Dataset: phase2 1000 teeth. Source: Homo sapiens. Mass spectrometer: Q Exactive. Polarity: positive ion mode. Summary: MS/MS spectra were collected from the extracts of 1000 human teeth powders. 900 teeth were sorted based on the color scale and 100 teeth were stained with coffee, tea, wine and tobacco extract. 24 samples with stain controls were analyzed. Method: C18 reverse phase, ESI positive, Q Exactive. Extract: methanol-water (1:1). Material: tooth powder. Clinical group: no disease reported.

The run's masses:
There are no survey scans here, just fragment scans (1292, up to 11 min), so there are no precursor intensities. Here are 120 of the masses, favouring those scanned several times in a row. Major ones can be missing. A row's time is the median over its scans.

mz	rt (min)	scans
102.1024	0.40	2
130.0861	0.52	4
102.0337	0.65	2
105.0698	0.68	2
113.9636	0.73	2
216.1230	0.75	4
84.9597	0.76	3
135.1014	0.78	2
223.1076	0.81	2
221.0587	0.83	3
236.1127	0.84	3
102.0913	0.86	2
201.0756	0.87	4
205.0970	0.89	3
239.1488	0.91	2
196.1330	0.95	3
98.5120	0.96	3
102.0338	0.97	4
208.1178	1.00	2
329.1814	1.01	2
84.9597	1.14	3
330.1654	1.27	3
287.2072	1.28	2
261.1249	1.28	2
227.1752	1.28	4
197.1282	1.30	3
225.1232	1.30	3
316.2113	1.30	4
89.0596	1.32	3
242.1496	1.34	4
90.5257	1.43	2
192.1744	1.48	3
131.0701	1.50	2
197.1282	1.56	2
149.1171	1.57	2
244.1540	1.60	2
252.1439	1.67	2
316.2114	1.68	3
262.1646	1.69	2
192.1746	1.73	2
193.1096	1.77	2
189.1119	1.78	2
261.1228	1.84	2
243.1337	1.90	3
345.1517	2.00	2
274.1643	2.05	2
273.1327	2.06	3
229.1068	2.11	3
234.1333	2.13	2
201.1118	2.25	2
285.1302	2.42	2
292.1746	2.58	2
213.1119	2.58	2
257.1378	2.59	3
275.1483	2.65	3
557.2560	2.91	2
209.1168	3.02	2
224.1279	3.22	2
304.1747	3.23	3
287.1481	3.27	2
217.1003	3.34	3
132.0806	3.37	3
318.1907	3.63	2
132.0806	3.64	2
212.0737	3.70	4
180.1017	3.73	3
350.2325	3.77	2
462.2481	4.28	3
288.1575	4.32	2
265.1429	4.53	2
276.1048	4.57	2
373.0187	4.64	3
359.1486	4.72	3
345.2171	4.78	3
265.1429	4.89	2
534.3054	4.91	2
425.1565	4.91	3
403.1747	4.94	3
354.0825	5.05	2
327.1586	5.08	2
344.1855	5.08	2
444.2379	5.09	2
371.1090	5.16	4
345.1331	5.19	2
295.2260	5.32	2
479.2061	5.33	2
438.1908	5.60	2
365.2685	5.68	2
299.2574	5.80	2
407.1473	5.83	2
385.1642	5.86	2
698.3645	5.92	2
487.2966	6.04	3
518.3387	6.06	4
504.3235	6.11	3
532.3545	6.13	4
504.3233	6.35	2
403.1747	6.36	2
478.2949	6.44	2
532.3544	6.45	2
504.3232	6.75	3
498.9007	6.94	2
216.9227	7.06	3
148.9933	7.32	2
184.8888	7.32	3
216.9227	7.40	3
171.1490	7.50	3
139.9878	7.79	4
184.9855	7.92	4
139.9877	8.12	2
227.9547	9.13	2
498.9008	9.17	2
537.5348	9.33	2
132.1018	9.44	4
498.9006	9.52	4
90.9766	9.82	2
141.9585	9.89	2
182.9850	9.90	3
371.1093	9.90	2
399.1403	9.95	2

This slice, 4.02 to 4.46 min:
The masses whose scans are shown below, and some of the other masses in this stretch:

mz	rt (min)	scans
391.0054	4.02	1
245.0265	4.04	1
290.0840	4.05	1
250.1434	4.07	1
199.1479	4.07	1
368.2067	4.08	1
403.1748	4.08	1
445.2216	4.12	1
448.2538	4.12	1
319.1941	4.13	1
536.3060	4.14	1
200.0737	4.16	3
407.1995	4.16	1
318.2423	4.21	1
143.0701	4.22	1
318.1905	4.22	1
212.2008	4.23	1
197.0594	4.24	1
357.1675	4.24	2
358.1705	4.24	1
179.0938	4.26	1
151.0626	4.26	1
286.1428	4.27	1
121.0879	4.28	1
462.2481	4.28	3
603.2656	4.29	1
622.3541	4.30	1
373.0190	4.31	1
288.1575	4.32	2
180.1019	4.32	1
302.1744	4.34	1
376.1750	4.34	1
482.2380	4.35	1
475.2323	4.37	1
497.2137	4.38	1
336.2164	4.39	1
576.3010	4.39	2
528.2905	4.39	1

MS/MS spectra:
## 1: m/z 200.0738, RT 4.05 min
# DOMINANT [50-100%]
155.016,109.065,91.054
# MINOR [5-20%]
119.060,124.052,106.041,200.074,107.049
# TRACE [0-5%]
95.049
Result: Ion formula C9H14NO2S+; adduct and structure open. Likely class: Benzene and substituted derivatives.
Assigned peaks:
m/z 91.054 C7H7+
m/z 107.049 C7H7O+
m/z 109.065 C7H9O+
m/z 124.052 C7H8O2+•
m/z 155.016 C7H7O2S+
m/z 200.074 precursor

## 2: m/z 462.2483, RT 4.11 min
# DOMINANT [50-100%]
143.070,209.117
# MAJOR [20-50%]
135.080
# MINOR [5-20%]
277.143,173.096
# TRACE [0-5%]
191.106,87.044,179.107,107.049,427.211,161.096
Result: Ion formula C25H36NO7+; adduct and structure open.
Assigned peaks:
m/z 87.044 C4H7O2+
m/z 135.080 C9H11O+
m/z 143.070 C7H11O3+
m/z 173.096 C12H13O+
m/z 191.106 C12H15O2+
m/z 209.117 C12H17O3+
m/z 277.143 C16H21O4+

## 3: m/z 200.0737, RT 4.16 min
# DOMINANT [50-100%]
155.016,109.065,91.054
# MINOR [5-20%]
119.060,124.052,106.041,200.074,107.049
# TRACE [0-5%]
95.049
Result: Ion formula C9H14NO2S+; adduct and structure open.
Assigned peaks:
m/z 91.054 C7H7+
m/z 95.049 C6H7O+
m/z 107.049 C7H7O+
m/z 109.065 C7H9O+
m/z 124.052 C7H8O2+•
m/z 155.016 C7H7O2S+
m/z 200.074 precursor

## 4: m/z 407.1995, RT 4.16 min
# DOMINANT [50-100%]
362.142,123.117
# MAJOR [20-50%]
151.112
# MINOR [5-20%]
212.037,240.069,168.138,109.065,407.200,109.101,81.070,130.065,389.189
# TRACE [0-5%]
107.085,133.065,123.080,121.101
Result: Best ion formula, uncertain: C21H31N2O4S+.
Assigned peaks:
m/z 81.070 C6H9+
m/z 107.085 C8H11+
m/z 109.065 C7H9O+
m/z 109.101 C8H13+
m/z 123.117 C9H15+
m/z 130.065 C9H8N+
m/z 151.112 C10H15O+
m/z 168.138 C10H18NO+
m/z 212.037 C9H10NO3S+
m/z 240.069 C11H14NO3S+
m/z 362.142 C19H24NO4S+
m/z 389.189 C21H29N2O3S+
m/z 407.200 precursor

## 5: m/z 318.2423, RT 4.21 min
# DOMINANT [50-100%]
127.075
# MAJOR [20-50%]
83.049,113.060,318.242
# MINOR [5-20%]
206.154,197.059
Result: Ion formula C20H32NO2+; adduct and structure open.
Assigned peaks:
m/z 83.049 C5H7O+
m/z 113.060 C6H9O2+
m/z 127.075 C7H11O2+
m/z 206.154 C13H20NO+
m/z 318.242 precursor

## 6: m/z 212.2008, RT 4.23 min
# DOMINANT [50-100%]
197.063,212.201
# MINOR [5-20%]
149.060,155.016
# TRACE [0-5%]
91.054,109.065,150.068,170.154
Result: Best ion formula, uncertain: C13H26NO+. A better scan would help confirm this.

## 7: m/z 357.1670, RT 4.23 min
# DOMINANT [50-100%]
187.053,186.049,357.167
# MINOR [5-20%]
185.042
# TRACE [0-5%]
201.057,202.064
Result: Best ion formula, uncertain: C19H26NaO5+. This ion alone may not settle the call.

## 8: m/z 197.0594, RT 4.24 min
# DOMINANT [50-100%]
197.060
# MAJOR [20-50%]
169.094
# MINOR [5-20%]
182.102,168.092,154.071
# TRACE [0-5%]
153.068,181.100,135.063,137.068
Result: Best ion formula, uncertain: C13H9O2+. This ion alone may not settle the call.

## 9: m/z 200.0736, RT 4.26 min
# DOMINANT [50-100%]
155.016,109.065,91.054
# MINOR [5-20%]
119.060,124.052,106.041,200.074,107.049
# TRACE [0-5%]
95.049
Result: Ion formula C9H14NO2S+; adduct and structure open. Likely class: Benzene and substituted derivatives.
Assigned peaks:
m/z 91.054 C7H7+
m/z 107.049 C7H7O+
m/z 109.065 C7H9O+
m/z 124.052 C7H8O2+•
m/z 155.016 C7H7O2S+
m/z 200.074 precursor

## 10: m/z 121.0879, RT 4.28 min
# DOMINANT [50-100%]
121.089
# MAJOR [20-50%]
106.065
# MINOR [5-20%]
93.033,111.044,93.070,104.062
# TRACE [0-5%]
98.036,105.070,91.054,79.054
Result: Mass differences fit NH3 to 104.062. Small ions: 106.065 C7H8N+, 105.070 C8H9+, 93.070 C7H9+, 91.054 C7H7+, 79.054 C6H7+. No formula scored well. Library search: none.

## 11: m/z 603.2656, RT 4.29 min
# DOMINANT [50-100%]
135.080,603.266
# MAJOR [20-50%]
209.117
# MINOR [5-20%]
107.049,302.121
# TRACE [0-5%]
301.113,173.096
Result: Small ions: 135.080 C9H11O+, 107.049 C7H7O+. Tentative formulas, best first: C28H43O14+, score 0.36. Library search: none.

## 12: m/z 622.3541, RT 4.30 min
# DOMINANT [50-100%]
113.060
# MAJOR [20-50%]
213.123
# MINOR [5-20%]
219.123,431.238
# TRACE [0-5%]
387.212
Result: Tentative formulas, best first: C28H52N3O12+, score 0.71. If C28H52N3O12+: assigned product ions: 431.238 C20H35N2O8+, 387.212 C18H31N2O7+, 219.123 C10H19O5+, 213.123 C10H17N2O3+, 113.060 C6H9O2+. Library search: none.

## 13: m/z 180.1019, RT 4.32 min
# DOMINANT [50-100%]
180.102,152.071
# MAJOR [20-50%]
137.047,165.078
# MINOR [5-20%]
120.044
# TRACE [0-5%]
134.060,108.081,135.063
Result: [M+H]+ of C10H13NO2; best candidate, uncertain: ethyl 4-(methylamino)benzoate, CCOC(=O)c1ccc(NC)cc1. Likely class: Benzene and substituted derivatives.
Assigned peaks:
m/z 108.081 C7H10N+
m/z 120.044 C7H6NO+
m/z 134.060 C8H8NO+
m/z 137.047 C7H7NO2+•
m/z 152.071 C8H10NO2+
m/z 165.078 C9H11NO2+•
m/z 180.102 precursor
Candidates for C10H13NO2 [M+H]+, with the chance of each:
ethyl 4-(methylamino)benzoate, CCOC(=O)c1ccc(NC)cc1, p=0.54
other, p=0.46

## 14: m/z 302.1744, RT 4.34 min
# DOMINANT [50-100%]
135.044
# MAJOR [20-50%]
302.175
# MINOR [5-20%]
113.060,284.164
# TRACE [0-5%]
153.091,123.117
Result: Ion formula C18H24NO3+; adduct and structure open.
Assigned peaks:
m/z 113.060 C6H9O2+
m/z 135.044 C8H7O2+
m/z 284.164 C18H22NO2+
m/z 302.175 precursor

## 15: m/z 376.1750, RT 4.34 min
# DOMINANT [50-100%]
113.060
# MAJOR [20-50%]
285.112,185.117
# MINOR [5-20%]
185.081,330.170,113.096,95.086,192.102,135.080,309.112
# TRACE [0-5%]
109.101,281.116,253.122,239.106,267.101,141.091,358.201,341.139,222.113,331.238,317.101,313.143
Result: Ion formula C20H26NO6+; adduct and structure open.
Assigned peaks:
m/z 95.086 C7H11+
m/z 109.101 C8H13+
m/z 113.060 C6H9O2+
m/z 113.096 C7H13O+
m/z 135.080 C9H11O+
m/z 185.081 C9H13O4+
m/z 185.117 C10H17O3+
m/z 192.102 C11H14NO2+
m/z 253.122 C17H17O2+
m/z 281.116 C18H17O3+
m/z 285.112 C17H17O4+
m/z 309.112 C19H17O4+
m/z 330.170 C19H24NO4+

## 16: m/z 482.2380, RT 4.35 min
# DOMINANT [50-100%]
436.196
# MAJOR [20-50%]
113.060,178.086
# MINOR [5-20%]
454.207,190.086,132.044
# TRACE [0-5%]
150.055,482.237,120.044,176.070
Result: Ion formula C24H36NO9+; adduct and structure open.
Assigned peaks:
m/z 113.060 C6H9O2+
m/z 132.044 C8H6NO+
m/z 150.055 C8H8NO2+
m/z 178.086 C10H12NO2+
m/z 190.086 C11H12NO2+
m/z 436.196 C22H30NO8+
m/z 454.207 C22H32NO9+
m/z 482.237 precursor

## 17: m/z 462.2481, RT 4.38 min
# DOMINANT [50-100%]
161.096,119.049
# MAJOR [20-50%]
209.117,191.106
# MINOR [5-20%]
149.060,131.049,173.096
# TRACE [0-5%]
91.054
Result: Ion formula C25H36NO7+; adduct and structure open.
Assigned peaks:
m/z 91.054 C7H7+
m/z 119.049 C8H7O+
m/z 131.049 C9H7O+
m/z 149.060 C9H9O2+
m/z 161.096 C11H13O+
m/z 173.096 C12H13O+
m/z 191.106 C12H15O2+
m/z 209.117 C12H17O3+

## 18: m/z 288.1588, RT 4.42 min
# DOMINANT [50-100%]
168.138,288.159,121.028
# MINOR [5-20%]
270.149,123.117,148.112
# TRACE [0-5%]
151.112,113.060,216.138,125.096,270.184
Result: Likely formula C17H21NO3 ([M+H]+, ion C17H22NO3+).
Assigned peaks:
m/z 121.028 C7H5O2+
m/z 123.117 C9H15+
m/z 148.112 C10H14N+
m/z 151.112 C10H15O+
m/z 168.138 C10H18NO+
m/z 270.149 C17H20NO2+
m/z 288.159 precursor

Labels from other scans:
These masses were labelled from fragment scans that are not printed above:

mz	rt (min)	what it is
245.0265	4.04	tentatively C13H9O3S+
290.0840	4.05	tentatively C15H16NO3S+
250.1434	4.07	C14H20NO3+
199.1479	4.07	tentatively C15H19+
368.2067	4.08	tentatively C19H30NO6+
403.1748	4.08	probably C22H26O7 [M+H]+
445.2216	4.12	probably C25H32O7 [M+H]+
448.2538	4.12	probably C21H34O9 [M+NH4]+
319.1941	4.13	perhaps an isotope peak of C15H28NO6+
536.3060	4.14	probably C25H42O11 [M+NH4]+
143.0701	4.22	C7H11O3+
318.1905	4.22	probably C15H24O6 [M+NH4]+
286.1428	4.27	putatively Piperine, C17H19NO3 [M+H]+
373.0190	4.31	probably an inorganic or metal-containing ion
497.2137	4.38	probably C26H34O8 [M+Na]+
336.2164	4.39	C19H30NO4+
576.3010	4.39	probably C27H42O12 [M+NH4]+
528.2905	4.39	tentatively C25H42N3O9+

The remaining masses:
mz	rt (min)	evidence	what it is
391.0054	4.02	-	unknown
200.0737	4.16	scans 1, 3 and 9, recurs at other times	C9H14NO2S+ (perhaps background, or a peak's tail)
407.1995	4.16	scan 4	tentatively C21H31N2O4S+
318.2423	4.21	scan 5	C20H32NO2+
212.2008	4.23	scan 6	tentatively C13H26NO+
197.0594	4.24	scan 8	tentatively C13H9O2+
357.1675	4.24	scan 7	tentatively C19H26NaO5+
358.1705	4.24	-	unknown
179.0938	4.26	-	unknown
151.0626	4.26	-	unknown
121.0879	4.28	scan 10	unknown
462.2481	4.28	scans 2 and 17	C25H36NO7+
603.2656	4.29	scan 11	unknown
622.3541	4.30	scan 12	unknown
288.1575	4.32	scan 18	probably C17H21NO3 [M+H]+
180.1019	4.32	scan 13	tentatively ethyl 4-(methylamino)benzoate, C10H13NO2 [M+H]+
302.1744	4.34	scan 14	C18H24NO3+
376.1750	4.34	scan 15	C20H26NO6+
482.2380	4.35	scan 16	C24H36NO9+
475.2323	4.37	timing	probably [M+H]+ of the molecule that gives 497.2137 (C26H34O8)

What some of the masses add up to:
- At 4.38 min, 2 masses probably come from one molecule, C26H34O8: 497.2137 [M+Na]+ and 475.2323 [M+H]+.